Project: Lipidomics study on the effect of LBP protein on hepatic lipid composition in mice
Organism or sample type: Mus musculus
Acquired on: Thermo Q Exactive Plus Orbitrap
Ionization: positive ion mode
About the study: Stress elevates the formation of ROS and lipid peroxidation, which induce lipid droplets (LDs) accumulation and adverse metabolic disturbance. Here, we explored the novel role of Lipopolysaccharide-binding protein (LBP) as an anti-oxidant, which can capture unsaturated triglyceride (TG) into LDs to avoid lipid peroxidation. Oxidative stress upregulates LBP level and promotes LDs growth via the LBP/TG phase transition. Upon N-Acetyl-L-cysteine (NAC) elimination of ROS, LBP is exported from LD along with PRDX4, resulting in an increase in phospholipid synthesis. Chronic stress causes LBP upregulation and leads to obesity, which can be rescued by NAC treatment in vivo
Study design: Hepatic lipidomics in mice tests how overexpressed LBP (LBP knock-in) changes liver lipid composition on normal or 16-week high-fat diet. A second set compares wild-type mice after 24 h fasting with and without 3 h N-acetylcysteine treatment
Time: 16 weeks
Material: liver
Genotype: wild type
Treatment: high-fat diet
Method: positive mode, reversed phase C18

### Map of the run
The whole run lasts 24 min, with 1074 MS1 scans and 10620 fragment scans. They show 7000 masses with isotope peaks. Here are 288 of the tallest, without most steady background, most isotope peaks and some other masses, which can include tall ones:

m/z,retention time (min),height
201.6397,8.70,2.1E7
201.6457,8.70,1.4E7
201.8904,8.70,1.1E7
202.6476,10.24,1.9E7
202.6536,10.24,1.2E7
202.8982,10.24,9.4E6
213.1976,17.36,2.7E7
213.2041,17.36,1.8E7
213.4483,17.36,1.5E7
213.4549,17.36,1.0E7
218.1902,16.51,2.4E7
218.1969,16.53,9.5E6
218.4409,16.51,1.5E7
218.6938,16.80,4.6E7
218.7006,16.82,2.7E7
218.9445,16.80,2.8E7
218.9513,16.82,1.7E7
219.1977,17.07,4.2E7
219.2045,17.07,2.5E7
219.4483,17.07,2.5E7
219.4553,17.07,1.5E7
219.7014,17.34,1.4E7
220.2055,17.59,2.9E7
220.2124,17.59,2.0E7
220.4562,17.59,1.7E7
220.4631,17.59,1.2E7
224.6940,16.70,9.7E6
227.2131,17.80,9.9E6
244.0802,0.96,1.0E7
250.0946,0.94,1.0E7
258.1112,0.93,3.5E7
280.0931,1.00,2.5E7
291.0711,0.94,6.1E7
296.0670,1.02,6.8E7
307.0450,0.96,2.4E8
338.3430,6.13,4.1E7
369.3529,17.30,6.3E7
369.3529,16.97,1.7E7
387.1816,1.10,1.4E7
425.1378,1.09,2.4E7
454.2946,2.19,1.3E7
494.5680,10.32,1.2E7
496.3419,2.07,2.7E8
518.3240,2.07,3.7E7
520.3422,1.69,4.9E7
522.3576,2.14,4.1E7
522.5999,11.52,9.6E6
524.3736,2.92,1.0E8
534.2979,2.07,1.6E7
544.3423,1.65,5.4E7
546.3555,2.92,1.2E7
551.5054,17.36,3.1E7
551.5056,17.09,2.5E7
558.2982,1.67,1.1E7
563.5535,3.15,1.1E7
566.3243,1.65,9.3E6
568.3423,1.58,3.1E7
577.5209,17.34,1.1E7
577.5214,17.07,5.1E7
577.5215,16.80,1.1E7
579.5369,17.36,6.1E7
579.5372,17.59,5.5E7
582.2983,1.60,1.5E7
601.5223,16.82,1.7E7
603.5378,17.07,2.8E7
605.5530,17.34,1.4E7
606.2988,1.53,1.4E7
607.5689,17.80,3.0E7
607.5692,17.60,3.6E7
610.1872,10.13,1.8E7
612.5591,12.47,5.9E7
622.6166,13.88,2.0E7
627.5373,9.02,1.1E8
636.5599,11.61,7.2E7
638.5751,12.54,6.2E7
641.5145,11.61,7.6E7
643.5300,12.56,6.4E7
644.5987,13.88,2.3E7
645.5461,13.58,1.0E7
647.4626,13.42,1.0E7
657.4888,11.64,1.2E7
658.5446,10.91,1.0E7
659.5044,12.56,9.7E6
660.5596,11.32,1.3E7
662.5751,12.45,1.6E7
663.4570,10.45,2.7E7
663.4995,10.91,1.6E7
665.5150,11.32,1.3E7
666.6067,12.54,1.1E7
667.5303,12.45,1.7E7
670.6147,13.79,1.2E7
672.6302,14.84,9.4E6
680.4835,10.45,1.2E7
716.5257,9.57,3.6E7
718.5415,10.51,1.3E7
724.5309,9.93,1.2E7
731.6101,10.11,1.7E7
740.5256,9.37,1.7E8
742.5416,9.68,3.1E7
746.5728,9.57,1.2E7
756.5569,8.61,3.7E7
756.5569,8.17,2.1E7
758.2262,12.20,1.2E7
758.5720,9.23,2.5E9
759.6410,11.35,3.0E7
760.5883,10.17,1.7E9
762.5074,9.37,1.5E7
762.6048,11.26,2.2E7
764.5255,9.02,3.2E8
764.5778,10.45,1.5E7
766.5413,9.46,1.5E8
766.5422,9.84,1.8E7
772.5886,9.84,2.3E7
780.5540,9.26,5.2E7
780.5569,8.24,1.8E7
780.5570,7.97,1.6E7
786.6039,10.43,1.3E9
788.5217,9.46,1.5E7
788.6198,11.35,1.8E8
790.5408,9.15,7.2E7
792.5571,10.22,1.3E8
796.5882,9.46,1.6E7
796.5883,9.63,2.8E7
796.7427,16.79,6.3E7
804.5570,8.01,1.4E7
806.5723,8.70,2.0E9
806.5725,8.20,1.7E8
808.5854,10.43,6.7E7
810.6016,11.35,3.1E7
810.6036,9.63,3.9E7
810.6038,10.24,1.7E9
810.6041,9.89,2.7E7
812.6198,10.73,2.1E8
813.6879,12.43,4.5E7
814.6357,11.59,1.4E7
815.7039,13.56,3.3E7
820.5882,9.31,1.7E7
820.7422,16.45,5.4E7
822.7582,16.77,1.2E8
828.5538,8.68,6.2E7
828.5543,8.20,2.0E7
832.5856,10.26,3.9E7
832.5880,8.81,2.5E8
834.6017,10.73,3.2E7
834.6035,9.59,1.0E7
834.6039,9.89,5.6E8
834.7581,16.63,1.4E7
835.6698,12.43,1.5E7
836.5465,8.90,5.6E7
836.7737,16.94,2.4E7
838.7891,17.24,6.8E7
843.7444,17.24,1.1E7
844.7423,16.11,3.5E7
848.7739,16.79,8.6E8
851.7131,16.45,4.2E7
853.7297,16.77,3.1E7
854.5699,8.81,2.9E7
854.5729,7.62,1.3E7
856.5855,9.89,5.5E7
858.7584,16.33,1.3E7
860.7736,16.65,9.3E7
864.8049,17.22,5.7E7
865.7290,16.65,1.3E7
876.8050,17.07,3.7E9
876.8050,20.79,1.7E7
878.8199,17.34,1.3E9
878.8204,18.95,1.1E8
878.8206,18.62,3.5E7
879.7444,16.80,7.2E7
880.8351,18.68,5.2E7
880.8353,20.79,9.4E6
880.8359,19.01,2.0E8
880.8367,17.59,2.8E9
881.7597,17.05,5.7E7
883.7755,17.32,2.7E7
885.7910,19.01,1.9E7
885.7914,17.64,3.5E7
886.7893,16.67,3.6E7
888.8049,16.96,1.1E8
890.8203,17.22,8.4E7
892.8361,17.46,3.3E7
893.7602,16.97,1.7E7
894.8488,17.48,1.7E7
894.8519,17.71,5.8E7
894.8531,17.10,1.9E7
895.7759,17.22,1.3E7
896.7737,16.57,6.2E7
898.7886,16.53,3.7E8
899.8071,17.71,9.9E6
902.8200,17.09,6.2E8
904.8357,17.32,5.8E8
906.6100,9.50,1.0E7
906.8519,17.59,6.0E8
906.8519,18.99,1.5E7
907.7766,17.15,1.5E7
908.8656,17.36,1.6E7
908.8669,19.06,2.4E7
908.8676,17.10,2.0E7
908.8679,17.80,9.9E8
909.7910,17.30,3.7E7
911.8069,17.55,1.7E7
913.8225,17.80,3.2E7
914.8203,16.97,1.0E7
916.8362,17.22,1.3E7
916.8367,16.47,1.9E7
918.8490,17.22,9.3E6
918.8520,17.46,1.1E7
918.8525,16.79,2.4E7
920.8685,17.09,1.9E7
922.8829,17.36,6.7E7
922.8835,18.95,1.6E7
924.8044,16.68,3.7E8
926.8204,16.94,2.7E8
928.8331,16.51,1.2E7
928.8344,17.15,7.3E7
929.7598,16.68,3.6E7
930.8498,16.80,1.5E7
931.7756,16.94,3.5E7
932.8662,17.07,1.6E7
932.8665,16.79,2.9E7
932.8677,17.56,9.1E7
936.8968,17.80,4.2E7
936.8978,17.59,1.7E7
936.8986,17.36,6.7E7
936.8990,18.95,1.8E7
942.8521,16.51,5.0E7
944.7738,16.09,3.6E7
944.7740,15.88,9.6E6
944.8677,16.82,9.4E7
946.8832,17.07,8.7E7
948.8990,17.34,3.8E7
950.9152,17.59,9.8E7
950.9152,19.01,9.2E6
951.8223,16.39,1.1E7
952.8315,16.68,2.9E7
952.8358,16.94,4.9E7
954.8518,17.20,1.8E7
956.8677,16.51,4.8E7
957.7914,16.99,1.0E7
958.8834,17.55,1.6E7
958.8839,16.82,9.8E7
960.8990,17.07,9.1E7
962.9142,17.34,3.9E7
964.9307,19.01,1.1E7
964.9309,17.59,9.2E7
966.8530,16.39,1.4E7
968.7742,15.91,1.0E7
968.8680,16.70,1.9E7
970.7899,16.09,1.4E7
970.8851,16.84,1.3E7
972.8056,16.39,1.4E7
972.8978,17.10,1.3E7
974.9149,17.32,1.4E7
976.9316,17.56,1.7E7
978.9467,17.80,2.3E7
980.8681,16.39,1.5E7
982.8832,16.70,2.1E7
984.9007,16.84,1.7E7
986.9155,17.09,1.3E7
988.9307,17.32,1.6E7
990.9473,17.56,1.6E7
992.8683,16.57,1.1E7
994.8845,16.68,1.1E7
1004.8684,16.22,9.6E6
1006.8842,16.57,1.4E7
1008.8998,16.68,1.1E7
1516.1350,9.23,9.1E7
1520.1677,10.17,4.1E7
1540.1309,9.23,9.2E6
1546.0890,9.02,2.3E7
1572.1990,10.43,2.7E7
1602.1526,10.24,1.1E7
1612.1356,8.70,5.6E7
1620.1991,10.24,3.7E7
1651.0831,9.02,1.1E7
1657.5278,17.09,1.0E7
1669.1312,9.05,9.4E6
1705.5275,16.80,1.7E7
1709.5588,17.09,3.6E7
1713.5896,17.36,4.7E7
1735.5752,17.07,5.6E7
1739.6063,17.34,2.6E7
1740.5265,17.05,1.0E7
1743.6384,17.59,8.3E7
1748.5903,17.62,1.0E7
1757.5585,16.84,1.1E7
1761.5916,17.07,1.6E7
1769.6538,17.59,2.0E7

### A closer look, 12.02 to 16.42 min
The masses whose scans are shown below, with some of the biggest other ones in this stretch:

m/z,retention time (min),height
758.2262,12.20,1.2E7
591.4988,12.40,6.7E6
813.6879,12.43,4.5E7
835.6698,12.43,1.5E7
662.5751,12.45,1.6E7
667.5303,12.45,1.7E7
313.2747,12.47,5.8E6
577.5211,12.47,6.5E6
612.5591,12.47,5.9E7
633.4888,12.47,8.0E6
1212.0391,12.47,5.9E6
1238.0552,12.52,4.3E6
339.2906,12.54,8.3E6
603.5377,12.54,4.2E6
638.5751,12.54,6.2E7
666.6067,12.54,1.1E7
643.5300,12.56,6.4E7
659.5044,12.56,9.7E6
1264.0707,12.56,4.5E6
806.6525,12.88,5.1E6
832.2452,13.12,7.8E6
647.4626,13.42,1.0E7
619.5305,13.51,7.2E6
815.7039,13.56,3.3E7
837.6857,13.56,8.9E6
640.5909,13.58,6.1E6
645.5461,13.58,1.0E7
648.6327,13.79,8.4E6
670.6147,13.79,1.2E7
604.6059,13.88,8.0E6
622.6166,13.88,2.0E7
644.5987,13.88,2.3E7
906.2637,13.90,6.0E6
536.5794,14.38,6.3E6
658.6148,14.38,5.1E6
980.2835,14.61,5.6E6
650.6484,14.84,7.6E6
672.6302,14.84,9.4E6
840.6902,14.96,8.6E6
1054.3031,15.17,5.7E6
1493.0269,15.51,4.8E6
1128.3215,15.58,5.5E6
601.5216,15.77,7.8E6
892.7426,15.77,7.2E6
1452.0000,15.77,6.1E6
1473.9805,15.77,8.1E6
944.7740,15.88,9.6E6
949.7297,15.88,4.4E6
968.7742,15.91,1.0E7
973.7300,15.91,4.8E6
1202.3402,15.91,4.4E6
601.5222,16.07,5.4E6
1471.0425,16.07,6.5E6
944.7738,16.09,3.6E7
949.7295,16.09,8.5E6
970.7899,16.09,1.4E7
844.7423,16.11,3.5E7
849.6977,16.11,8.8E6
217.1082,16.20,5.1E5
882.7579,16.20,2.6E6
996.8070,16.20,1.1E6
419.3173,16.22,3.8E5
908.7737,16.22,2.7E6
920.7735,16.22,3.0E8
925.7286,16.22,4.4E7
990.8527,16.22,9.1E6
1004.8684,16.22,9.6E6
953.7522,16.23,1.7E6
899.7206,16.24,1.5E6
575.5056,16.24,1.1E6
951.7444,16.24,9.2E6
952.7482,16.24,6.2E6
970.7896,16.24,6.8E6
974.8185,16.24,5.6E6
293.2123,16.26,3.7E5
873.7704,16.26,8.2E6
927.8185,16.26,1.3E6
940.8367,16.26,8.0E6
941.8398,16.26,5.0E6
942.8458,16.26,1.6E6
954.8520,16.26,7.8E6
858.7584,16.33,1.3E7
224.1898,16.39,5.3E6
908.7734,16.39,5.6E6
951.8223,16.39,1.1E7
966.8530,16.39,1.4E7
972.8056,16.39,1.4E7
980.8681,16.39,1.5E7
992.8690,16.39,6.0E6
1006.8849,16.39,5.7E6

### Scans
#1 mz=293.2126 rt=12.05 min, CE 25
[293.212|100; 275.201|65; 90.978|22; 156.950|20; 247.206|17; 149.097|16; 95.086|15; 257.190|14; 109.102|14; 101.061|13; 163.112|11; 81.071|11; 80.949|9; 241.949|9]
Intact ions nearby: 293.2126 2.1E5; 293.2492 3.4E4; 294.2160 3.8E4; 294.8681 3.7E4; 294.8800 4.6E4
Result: Small ions: 109.102 C8H13+, 101.061 C5H9O2+, 95.086 C7H11+, 81.071 C6H9+.

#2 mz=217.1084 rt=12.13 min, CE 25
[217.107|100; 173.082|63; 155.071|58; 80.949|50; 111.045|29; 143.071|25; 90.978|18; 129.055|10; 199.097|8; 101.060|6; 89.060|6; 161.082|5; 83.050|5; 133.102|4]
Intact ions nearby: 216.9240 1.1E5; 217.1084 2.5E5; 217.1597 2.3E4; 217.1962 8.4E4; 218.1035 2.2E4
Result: Small ions: 129.055 C6H9O3+, 111.045 C6H7O2+, 101.060 C5H9O2+, 89.060 C4H9O2+, 83.050 C5H7O+.

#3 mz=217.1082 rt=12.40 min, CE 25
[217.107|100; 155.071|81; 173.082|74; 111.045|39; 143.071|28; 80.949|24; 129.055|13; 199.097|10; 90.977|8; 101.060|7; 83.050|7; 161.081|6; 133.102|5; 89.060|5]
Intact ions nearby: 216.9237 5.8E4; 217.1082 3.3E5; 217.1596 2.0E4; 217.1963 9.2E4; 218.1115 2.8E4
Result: Small ions: 111.045 C6H7O2+, 101.060 C5H9O2+, 89.060 C4H9O2+, 83.050 C5H7O+.

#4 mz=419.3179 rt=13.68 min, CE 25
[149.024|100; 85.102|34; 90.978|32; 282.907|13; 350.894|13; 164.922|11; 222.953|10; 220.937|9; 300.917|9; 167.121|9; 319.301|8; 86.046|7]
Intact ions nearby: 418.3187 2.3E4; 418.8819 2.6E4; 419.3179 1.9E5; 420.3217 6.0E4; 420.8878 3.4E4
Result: [M+H]+ of C26H42O4; a weak lead is Diisononyl phthalate, CC(C)CCCCCCOC(=O)c1ccccc1C(=O)OCCCCCCC(C)C or something close to it. Confidence 0.52. Class: Benzene and substituted derivatives. This scan alone may not settle the call.
Assigned peaks:
  149.024 C8H5O3+
  85.102 C6H13+
Possible structures for C26H42O4 [M+H]+ (probability):
  Diisononyl phthalate, CC(C)CCCCCCOC(=O)c1ccccc1C(=O)OCCCCCCC(C)C (0.27)
  Octyl decyl phthalate, CCCCCCCCCCOC(=O)c1ccccc1C(=O)OCCCCCCCC (0.04)
  bis(2-ethylheptyl) benzene-1,2-dicarboxylate, CCCCCC(CC)COC(=O)c1ccccc1C(=O)OCC(CC)CCCCC (0.04)
  Dinonyl phthalate, CCCCCCCCCOC(=O)c1ccccc1C(=O)OCCCCCCCCC (0.03)
  other (0.62)

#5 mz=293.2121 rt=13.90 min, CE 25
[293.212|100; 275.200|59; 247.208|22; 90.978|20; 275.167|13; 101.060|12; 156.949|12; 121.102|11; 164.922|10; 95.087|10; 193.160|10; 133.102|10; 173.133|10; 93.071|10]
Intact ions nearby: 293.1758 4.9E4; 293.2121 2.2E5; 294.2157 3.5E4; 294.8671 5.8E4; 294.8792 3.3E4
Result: The ion is C18H29O3+. Confidence 1.00.
Assigned peaks:
  293.212 C18H29O3+ (precursor)
  247.208 C17H27O+
  193.160 C13H21O+
  173.133 C13H17+
  133.102 C10H13+
  121.102 C9H13+
  101.060 C5H9O2+
  95.087 C7H11+
  93.071 C7H9+

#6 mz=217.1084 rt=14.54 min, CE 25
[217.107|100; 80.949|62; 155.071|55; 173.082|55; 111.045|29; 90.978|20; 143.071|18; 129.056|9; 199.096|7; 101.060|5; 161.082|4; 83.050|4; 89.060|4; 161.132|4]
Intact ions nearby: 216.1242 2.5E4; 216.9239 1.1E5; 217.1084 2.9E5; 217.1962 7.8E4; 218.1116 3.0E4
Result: Small ions: 129.056 C6H9O3+, 111.045 C6H7O2+, 101.060 C5H9O2+, 89.060 C4H9O2+, 83.050 C5H7O+.

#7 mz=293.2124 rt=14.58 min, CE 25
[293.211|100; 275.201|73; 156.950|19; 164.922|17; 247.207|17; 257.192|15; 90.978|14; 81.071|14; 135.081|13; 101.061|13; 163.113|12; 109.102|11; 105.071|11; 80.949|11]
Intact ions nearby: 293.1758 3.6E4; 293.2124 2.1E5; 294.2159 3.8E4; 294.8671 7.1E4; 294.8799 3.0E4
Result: Mass differences fit 2 H2O to 257.192, CH2O2 to 247.207. Small ions: 163.113 C11H15O+, 109.102 C8H13+, 105.071 C8H9+, 101.061 C5H9O2+, 81.071 C6H9+.

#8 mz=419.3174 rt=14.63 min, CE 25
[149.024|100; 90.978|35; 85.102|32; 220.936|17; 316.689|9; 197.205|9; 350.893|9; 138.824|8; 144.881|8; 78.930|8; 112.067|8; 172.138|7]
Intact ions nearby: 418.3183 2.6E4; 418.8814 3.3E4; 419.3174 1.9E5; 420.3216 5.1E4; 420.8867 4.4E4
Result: [M+H]+ of C26H42O4; probably Diisononyl phthalate, CC(C)CCCCCCOC(=O)c1ccccc1C(=O)OCCCCCCC(C)C or a near isomer. Confidence 0.75. Class: Benzene and substituted derivatives. This scan alone may not settle the call.
Assigned peaks:
  149.024 C8H5O3+
  85.102 C6H13+
Possible structures for C26H42O4 [M+H]+ (probability):
  Diisononyl phthalate, CC(C)CCCCCCOC(=O)c1ccccc1C(=O)OCCCCCCC(C)C (0.36)
  Dinonyl phthalate, CCCCCCCCCOC(=O)c1ccccc1C(=O)OCCCCCCCCC (0.06)
  Octyl decyl phthalate, CCCCCCCCCCOC(=O)c1ccccc1C(=O)OCCCCCCCC (0.04)
  2-(16-methylheptadecoxycarbonyl)benzoic acid, CC(C)CCCCCCCCCCCCCCCOC(=O)c1ccccc1C(=O)O (0.03)
  bis(2-ethylheptyl) benzene-1,2-dicarboxylate, CCCCCC(CC)COC(=O)c1ccccc1C(=O)OCC(CC)CCCCC (0.03)
  other (0.48)

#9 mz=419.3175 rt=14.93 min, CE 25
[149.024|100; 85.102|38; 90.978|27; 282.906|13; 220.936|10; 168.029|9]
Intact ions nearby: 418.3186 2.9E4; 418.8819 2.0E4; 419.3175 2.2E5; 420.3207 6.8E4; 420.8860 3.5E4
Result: [M+H]+ of C26H42O4; probably Diisononyl phthalate, CC(C)CCCCCCOC(=O)c1ccccc1C(=O)OCCCCCCC(C)C or a near isomer. Confidence 0.84. Class: Benzene and substituted derivatives.
Assigned peaks:
  149.024 C8H5O3+
  85.102 C6H13+
Possible structures for C26H42O4 [M+H]+ (probability):
  Diisononyl phthalate, CC(C)CCCCCCOC(=O)c1ccccc1C(=O)OCCCCCCC(C)C (0.31)
  Bis(3,5,5-trimethylhexyl) phthalate, CC(CCOC(=O)c1ccccc1C(=O)OCCC(C)CC(C)(C)C)CC(C)(C)C (0.04)
  other (0.65)

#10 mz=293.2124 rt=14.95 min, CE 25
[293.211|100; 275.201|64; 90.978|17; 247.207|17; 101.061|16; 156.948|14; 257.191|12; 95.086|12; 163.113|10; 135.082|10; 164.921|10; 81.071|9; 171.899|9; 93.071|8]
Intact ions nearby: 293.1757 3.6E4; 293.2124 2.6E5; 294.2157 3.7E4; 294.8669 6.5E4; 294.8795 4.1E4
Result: Mass differences fit 2 H2O to 257.191, CH2O2 to 247.207. Small ions: 163.113 C11H15O+, 135.082 C9H11O+, 101.061 C5H9O2+, 95.086 C7H11+, 93.071 C7H9+, 81.071 C6H9+.

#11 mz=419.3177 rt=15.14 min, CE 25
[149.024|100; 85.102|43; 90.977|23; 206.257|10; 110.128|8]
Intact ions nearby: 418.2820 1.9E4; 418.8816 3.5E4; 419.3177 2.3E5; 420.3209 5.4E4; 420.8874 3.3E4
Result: [M+H]+ of C26H42O4; probably Diisononyl phthalate, CC(C)CCCCCCOC(=O)c1ccccc1C(=O)OCCCCCCC(C)C or a near isomer. Confidence 0.81. Class: Benzene and substituted derivatives.
Assigned peaks:
  149.024 C8H5O3+
  85.102 C6H13+
Possible structures for C26H42O4 [M+H]+ (probability):
  Diisononyl phthalate, CC(C)CCCCCCOC(=O)c1ccccc1C(=O)OCCCCCCC(C)C (0.38)
  Dinonyl phthalate, CCCCCCCCCOC(=O)c1ccccc1C(=O)OCCCCCCCCC (0.08)
  Octyl decyl phthalate, CCCCCCCCCCOC(=O)c1ccccc1C(=O)OCCCCCCCC (0.07)
  bis(2-ethylheptyl) benzene-1,2-dicarboxylate, CCCCCC(CC)COC(=O)c1ccccc1C(=O)OCC(CC)CCCCC (0.04)
  other (0.43)

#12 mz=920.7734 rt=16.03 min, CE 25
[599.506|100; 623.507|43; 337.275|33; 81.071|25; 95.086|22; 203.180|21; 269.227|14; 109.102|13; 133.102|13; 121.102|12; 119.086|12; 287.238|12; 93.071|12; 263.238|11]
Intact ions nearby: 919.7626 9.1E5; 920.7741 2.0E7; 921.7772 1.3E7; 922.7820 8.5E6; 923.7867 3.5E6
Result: Level 3: TG 56:8 | C59H98O6 | [M+NH4]+. Sum composition; the individual chains are not resolved.
Assigned peaks:
  623.507 C41H67O4+
  599.506 C39H67O4+
  203.180 C15H23+
  133.102 C10H13+
  121.102 C9H13+
  119.086 C9H11+
  109.102 C8H13+
  95.086 C7H11+
  93.071 C7H9+
  81.071 C6H9+

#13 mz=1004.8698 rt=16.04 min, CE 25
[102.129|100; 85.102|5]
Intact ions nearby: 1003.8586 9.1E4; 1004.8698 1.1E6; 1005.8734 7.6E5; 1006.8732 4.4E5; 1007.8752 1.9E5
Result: Ion formula probably C65H114NO6+. Confidence 0.80. Class: Glycerolipids.
Assigned peaks:
  85.102 C6H13+

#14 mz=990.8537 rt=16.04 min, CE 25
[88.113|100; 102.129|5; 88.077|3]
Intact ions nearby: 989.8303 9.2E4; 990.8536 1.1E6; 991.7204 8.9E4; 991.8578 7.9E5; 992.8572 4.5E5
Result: Ion formula probably C64H112NO6+. This scan alone may not settle the call. Confidence 0.82.

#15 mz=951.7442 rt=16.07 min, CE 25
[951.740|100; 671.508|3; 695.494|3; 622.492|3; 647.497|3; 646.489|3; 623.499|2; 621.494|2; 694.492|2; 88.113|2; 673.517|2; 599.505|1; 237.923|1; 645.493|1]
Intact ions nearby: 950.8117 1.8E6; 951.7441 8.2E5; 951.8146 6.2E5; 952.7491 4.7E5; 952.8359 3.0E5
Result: Small ions: 88.113 C5H14N+.

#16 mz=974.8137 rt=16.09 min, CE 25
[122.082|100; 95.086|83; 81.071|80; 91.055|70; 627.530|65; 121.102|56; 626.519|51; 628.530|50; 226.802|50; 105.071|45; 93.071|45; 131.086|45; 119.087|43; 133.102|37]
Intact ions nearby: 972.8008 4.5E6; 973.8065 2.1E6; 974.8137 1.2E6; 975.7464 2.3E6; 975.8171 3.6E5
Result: The ion is C63H106NO6+. Confidence 0.91. Class: Glycerolipids. The selected precursor is its M+2 isotope peak.

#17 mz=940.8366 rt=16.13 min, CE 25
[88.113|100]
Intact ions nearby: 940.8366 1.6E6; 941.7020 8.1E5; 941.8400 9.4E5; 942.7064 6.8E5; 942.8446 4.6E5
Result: Ion formula probably C60H110NO6+. Confidence 0.82.

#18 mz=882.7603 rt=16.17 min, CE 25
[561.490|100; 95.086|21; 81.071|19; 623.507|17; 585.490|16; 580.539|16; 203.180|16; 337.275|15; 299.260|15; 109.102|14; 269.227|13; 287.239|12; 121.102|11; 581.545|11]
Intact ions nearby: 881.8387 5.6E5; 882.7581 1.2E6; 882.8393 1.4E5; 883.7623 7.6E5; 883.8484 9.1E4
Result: Lipid: TG 53:6 (C56H96O6, [M+NH4]+). Sum composition; the individual chains are not resolved.
Assigned peaks:
  623.507 C41H67O4+
  299.260 C18H35O3+
  287.239 C20H31O+
  203.180 C15H23+
  121.102 C9H13+
  109.102 C8H13+
  95.086 C7H11+
  81.071 C6H9+

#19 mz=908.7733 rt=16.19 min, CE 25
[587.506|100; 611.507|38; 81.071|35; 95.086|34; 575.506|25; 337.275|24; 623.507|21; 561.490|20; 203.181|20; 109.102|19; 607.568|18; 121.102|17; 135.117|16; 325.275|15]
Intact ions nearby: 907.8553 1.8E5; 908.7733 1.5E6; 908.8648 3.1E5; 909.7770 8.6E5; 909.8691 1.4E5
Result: triacylglycerol; TG 55:7; C58H98O6; [M+NH4]+. Sum composition; the individual chains are not resolved.
Assigned peaks:
  623.507 C41H67O4+
  611.507 C40H67O4+
  587.506 C38H67O4+
  203.181 C15H23+
  135.117 C10H15+
  121.102 C9H13+
  109.102 C8H13+
  95.086 C7H11+
  81.071 C6H9+

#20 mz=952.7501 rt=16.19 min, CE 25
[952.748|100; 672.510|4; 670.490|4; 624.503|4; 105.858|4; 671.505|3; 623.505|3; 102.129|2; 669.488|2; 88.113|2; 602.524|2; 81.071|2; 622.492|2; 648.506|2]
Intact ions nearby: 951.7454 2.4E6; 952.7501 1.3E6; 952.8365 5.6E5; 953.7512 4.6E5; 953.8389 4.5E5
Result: Ion formula probably C61H100NaO6+. The selected precursor is its M+1 isotope peak.

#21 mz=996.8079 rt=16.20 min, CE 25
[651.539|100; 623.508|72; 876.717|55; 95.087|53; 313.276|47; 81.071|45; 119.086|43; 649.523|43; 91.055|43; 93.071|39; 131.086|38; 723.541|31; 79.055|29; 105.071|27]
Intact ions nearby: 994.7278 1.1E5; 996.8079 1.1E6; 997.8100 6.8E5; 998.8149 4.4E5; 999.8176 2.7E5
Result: The ion is C65H106NO6+. Confidence 1.00. Class: Glycerolipids.
Assigned peaks:
  876.717 C56H94NO6+
  723.541 C49H71O4+
  651.539 C43H71O4+
  649.523 C43H69O4+
  623.508 C41H67O4+
  313.276 C19H37O3+
  131.086 C10H11+
  119.086 C9H11+
  105.071 C8H9+
  95.087 C7H11+
  93.071 C7H9+
  91.055 C7H7+
  81.071 C6H9+
  79.055 C6H7+

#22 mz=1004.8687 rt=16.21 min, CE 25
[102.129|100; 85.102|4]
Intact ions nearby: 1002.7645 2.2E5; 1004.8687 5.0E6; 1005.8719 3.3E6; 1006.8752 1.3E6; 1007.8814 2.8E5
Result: Ion formula probably C65H114NO6+. Confidence 0.80. Class: Glycerolipids.
Assigned peaks:
  85.102 C6H13+

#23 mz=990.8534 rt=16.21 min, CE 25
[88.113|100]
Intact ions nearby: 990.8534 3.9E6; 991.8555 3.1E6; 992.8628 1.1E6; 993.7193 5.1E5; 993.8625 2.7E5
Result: Ion formula probably C64H112NO6+. Confidence 0.84. Class: Glycerolipids.

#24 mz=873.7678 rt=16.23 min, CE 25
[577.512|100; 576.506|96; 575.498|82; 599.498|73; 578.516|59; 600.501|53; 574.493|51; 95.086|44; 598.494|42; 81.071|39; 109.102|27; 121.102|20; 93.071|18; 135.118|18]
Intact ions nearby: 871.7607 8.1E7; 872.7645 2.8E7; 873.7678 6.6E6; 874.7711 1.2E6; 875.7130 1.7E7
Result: The ion is C54H101N2O6+. This ion alone may not settle the call. Confidence 0.95.
Assigned peaks:
  599.498 C38H65NO4+•
  577.512 C36H67NO4+•
  576.506 C36H66NO4+
  135.118 C10H15+
  121.102 C9H13+
  109.102 C8H13+
  95.086 C7H11+
  93.071 C7H9+
  81.071 C6H9+

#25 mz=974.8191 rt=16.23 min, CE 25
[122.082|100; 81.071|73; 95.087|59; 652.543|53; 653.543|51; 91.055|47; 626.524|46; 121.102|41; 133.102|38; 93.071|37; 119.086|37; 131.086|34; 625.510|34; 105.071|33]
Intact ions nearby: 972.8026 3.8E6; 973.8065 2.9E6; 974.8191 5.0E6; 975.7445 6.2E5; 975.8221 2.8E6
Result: Ion formula probably C63H108NO6+. Confidence 0.78.
Assigned peaks:
  653.543 C42H71NO4+•
  625.510 C40H67NO4+•
  133.102 C10H13+
  131.086 C10H11+
  121.102 C9H13+
  119.086 C9H11+
  105.071 C8H9+
  95.087 C7H11+
  93.071 C7H9+
  91.055 C7H7+
  81.071 C6H9+

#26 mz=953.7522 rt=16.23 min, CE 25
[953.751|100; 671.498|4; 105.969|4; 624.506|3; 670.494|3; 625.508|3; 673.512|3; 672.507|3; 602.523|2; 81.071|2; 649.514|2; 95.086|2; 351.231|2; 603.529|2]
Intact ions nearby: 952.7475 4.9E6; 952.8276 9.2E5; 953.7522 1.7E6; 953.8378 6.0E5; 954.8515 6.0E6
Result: Ion formula probably C61H100NaO6+. The selected precursor is its M+2 isotope peak.

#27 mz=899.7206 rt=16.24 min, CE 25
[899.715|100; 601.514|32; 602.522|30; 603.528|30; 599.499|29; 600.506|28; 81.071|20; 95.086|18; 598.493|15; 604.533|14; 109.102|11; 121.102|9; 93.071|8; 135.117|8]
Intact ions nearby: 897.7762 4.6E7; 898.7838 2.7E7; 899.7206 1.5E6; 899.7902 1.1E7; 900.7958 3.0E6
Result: Small ions: 135.117 C10H15+, 121.102 C9H13+, 109.102 C8H13+, 95.086 C7H11+, 93.071 C7H9+, 81.071 C6H9+. The spectrum may be mixed.

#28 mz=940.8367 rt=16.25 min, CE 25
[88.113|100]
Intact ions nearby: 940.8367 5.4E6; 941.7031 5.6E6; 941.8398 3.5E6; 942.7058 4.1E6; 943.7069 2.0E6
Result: Ion formula probably C60H110NO6+. Confidence 0.74.

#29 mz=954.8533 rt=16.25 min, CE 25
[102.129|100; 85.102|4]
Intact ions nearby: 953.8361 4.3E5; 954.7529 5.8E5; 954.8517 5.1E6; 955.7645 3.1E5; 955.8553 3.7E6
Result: Ion formula probably C61H112NO6+. Confidence 0.77.

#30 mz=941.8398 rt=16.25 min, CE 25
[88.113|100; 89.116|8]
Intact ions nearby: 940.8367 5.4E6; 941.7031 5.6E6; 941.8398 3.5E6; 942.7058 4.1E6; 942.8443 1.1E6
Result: Ion formula probably C60H110NO6+. The selected precursor is its M+1 isotope peak. Confidence 0.82. The spectrum may be mixed.

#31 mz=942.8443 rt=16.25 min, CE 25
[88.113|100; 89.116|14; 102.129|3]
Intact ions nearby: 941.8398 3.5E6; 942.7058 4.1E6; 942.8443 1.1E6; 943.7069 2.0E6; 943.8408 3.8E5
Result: Ion formula probably C60H110NO6+. The selected precursor is its M+2 isotope peak. Confidence 0.79. The spectrum may be mixed.

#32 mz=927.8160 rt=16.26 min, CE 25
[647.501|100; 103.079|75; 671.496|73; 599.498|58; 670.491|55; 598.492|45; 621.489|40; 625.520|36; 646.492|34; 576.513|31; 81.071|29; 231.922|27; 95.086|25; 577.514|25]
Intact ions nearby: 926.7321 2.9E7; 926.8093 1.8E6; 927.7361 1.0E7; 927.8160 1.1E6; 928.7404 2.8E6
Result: Ion formula probably C58H107N2O6+. This ion alone may not settle the call. The spectrum may be mixed.

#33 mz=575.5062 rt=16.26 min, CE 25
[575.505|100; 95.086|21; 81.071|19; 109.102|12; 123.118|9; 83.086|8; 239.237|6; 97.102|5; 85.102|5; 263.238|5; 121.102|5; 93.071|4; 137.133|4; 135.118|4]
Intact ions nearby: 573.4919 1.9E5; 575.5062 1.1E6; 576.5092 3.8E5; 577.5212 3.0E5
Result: Tentative formulas, best first: C37H67O4+ 0.90. If C37H67O4+: fragment formulas: 137.133 C10H17+, 135.118 C10H15+, 123.118 C9H15+, 121.102 C9H13+, 109.102 C8H13+, 97.102 C7H13+, 95.086 C7H11+, 93.071 C7H9+, 85.102 C6H13+, 83.086 C6H11+, 81.071 C6H9+.

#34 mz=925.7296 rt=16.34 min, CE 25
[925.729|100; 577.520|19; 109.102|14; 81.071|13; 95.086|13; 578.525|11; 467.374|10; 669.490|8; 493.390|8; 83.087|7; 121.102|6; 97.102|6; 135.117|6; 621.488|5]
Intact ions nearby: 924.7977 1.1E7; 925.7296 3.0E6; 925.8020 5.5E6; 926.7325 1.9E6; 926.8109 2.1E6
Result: This mass peaks at the same time as that of scan 12, and the two masses fit one molecule, C59H98O6, as [M+NH4]+ there and [M+Na]+ here. The ion is then C59H98NaO6+.
Assigned peaks:
  925.729 C59H98NaO6+ (precursor)
  669.490 C43H66NaO4+
  577.520 C35H70NaO4+
  493.390 C28H54NaO5+
  467.374 C26H52NaO5+
  135.117 C10H15+
  121.102 C9H13+
  109.102 C8H13+
  97.102 C7H13+
  95.086 C7H11+
  83.087 C6H11+
  81.071 C6H9+

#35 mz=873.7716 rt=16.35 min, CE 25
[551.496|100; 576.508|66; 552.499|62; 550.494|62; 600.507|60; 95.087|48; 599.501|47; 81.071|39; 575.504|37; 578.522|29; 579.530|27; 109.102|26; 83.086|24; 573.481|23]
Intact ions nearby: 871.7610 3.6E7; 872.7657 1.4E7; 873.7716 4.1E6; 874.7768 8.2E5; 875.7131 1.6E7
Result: Ion formula probably C54H101N2O6+. This ion alone may not settle the call. Confidence 0.78.
Assigned peaks:
  575.504 C32H67N2O6+
  573.481 C36H63NO4+•
  109.102 C8H13+
  95.087 C7H11+
  83.086 C6H11+
  81.071 C6H9+

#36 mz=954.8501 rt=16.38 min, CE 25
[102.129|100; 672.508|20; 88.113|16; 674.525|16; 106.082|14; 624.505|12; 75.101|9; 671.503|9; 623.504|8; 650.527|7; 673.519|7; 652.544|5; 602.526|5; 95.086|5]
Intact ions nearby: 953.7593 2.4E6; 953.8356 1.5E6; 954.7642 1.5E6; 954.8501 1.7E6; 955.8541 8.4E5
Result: Ion formula probably C61H112NO6+. This scan alone may not settle the call. Confidence 0.82.
Assigned peaks:
  95.086 C7H11+

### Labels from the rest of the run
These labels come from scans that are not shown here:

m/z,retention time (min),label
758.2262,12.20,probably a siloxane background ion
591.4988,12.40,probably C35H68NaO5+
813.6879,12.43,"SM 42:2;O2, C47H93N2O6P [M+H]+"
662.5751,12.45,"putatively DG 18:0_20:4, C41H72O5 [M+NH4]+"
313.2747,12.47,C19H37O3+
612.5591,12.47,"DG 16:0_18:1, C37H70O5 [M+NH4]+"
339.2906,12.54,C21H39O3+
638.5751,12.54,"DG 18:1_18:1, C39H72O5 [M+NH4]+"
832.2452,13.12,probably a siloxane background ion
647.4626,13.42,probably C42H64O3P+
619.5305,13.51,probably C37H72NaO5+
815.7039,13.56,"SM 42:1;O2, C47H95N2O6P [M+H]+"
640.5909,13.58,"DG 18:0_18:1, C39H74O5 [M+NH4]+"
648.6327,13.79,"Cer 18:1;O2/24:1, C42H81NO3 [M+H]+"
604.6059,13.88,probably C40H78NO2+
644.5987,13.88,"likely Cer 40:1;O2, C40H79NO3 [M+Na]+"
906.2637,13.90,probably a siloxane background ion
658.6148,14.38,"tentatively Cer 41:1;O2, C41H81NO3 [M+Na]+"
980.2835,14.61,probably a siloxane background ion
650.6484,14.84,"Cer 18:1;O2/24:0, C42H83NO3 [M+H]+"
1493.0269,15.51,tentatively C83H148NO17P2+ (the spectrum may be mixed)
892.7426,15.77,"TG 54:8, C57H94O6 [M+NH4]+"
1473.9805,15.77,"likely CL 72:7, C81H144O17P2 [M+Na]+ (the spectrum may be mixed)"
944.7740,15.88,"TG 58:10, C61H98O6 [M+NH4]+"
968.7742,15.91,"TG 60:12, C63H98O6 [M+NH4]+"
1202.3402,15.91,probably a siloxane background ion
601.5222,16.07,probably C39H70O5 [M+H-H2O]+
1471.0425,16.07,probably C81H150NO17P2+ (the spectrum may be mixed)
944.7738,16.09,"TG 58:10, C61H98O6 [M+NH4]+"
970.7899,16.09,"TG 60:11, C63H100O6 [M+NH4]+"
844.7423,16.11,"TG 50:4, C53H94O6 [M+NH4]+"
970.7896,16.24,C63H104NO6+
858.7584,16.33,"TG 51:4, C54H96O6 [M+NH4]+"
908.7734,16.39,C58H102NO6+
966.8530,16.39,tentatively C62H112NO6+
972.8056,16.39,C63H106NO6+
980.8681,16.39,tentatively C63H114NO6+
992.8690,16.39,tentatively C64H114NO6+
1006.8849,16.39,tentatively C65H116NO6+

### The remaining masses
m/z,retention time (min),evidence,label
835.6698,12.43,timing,probably [M+Na]+ of the molecule that gives 813.6879 (SM 42:2;O2)
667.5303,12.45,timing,probably [M+Na]+ of the molecule that gives 662.5751 (putatively DG 18:0_20:4)
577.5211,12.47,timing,probably [M+H-H2O]+ of the molecule that gives 612.5591 (DG 16:0_18:1)
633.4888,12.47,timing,probably [M+K]+ of the molecule that gives 612.5591 (DG 16:0_18:1)
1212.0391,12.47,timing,probably [2M+Na]+ of the molecule that gives 612.5591 (DG 16:0_18:1)
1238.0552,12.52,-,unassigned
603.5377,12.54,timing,probably [M+H-H2O]+ of the molecule that gives 638.5751 (DG 18:1_18:1)
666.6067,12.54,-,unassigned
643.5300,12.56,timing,probably [M+Na]+ of the molecule that gives 638.5751 (DG 18:1_18:1)
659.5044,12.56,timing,probably [M+K]+ of the molecule that gives 638.5751 (DG 18:1_18:1)
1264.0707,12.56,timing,probably [2M+Na]+ of the molecule that gives 638.5751 (DG 18:1_18:1)
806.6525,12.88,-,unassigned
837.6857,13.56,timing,probably [M+Na]+ of the molecule that gives 815.7039 (SM 42:1;O2)
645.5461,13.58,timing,probably [M+Na]+ of the molecule that gives 640.5909 (DG 18:0_18:1)
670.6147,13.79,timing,probably [M+Na]+ of the molecule that gives 648.6327 (Cer 18:1;O2/24:1)
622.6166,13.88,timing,probably [M+H]+ of the molecule that gives 644.5987 (likely Cer 40:1;O2)
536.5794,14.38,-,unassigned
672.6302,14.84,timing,probably [M+Na]+ of the molecule that gives 650.6484 (Cer 18:1;O2/24:0)
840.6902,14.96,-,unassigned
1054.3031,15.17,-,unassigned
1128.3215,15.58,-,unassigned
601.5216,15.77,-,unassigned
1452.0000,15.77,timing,probably [M+H]+ of the molecule that gives 1473.9805 (likely CL 72:7)
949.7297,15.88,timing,probably [M+Na]+ of the molecule that gives 944.7740 (TG 58:10)
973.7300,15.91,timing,probably [M+Na]+ of the molecule that gives 968.7742 (TG 60:12)
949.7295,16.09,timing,probably [M+Na]+ of the molecule that gives 944.7738 (TG 58:10)
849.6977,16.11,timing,probably [M+Na]+ of the molecule that gives 844.7423 (TG 50:4)
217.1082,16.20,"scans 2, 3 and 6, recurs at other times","unassigned (perhaps background, or a peak's tail)"
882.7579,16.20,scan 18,"TG 53:6, C56H96O6 [M+NH4]+"
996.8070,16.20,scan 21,C65H106NO6+
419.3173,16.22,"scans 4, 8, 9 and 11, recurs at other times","likely Diisononyl phthalate or an isomer, C26H42O4 [M+H]+, usually a lab contaminant (perhaps background, or a peak's tail)"
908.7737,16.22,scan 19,"TG 55:7, C58H98O6 [M+NH4]+"
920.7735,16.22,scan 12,"TG 56:8, C59H98O6 [M+NH4]+"
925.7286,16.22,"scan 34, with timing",probably [M+Na]+ of the molecule that gives 920.7735 (TG 56:8)
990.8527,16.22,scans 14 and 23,tentatively C64H112NO6+
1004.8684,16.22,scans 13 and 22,tentatively C65H114NO6+
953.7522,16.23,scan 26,perhaps an isotope peak of C61H100NaO6+
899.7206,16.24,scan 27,unassigned
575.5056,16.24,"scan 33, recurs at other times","unassigned (perhaps background, or a peak's tail)"
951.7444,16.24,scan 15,unassigned
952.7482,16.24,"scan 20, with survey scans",probably an isotope peak of 951.7444
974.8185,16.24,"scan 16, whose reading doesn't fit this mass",unassigned
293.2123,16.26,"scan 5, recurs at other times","C18H29O3+ (perhaps background, or a peak's tail)"
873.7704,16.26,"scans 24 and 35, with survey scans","probably an isotope peak of 870.7579, and not the ion that its scan alone suggests"
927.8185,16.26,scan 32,tentatively C58H107N2O6+ (the spectrum may be mixed)
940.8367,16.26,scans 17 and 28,tentatively C60H110NO6+
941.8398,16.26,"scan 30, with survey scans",probably an isotope peak of 940.8367
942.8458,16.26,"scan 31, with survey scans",probably an isotope peak of 940.8367
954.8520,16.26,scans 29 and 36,tentatively C61H112NO6+
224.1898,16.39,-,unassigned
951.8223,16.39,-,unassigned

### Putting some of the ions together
- At 12.43 min, 2 masses probably come from one molecule, SM 42:2;O2 (C47H93N2O6P): 813.6879 [M+H]+ and 835.6698 [M+Na]+.
- At 12.45 min, 2 masses probably come from one molecule, putatively DG 18:0_20:4 (C41H72O5): 662.5751 [M+NH4]+ and 667.5303 [M+Na]+.
- At 12.47 min, 4 masses probably come from one molecule, DG 16:0_18:1 (C37H70O5): 612.5591 [M+NH4]+, 633.4888 [M+K]+, 577.5211 [M+H-H2O]+ and 1212.0391 [2M+Na]+.
- At 12.54 min, 5 masses probably come from one molecule, DG 18:1_18:1 (C39H72O5): 638.5751 [M+NH4]+, 643.5300 [M+Na]+, 659.5044 [M+K]+, 603.5377 [M+H-H2O]+ and 1264.0707 [2M+Na]+.
- At 13.56 min, 2 masses probably come from one molecule, SM 42:1;O2 (C47H95N2O6P): 815.7039 [M+H]+ and 837.6857 [M+Na]+.
- At 13.58 min, 2 masses probably come from one molecule, DG 18:0_18:1 (C39H74O5): 640.5909 [M+NH4]+ and 645.5461 [M+Na]+.
- At 13.79 min, 2 masses probably come from one molecule, Cer 18:1;O2/24:1 (C42H81NO3): 648.6327 [M+H]+ and 670.6147 [M+Na]+.
- At 13.88 min, 2 masses probably come from one molecule, likely Cer 40:1;O2 (C40H79NO3): 644.5987 [M+Na]+ and 622.6166 [M+H]+.
- At 14.84 min, 2 masses probably come from one molecule, Cer 18:1;O2/24:0 (C42H83NO3): 650.6484 [M+H]+ and 672.6302 [M+Na]+.
- At 15.77 min, 2 masses probably come from one molecule, likely CL 72:7 (C81H144O17P2): 1473.9805 [M+Na]+ and 1452.0000 [M+H]+.
- At 15.88 min, 2 masses probably come from one molecule, TG 58:10 (C61H98O6): 944.7740 [M+NH4]+ and 949.7297 [M+Na]+.
- At 15.91 min, 2 masses probably come from one molecule, TG 60:12 (C63H98O6): 968.7742 [M+NH4]+ and 973.7300 [M+Na]+.
- At 16.09 min, 2 masses probably come from one molecule, TG 58:10 (C61H98O6): 944.7738 [M+NH4]+ and 949.7295 [M+Na]+.
- At 16.11 min, 2 masses probably come from one molecule, TG 50:4 (C53H94O6): 844.7423 [M+NH4]+ and 849.6977 [M+Na]+.
- At 16.22 min, 2 masses probably come from one molecule, TG 56:8 (C59H98O6): 920.7735 [M+NH4]+ and 925.7286 [M+Na]+.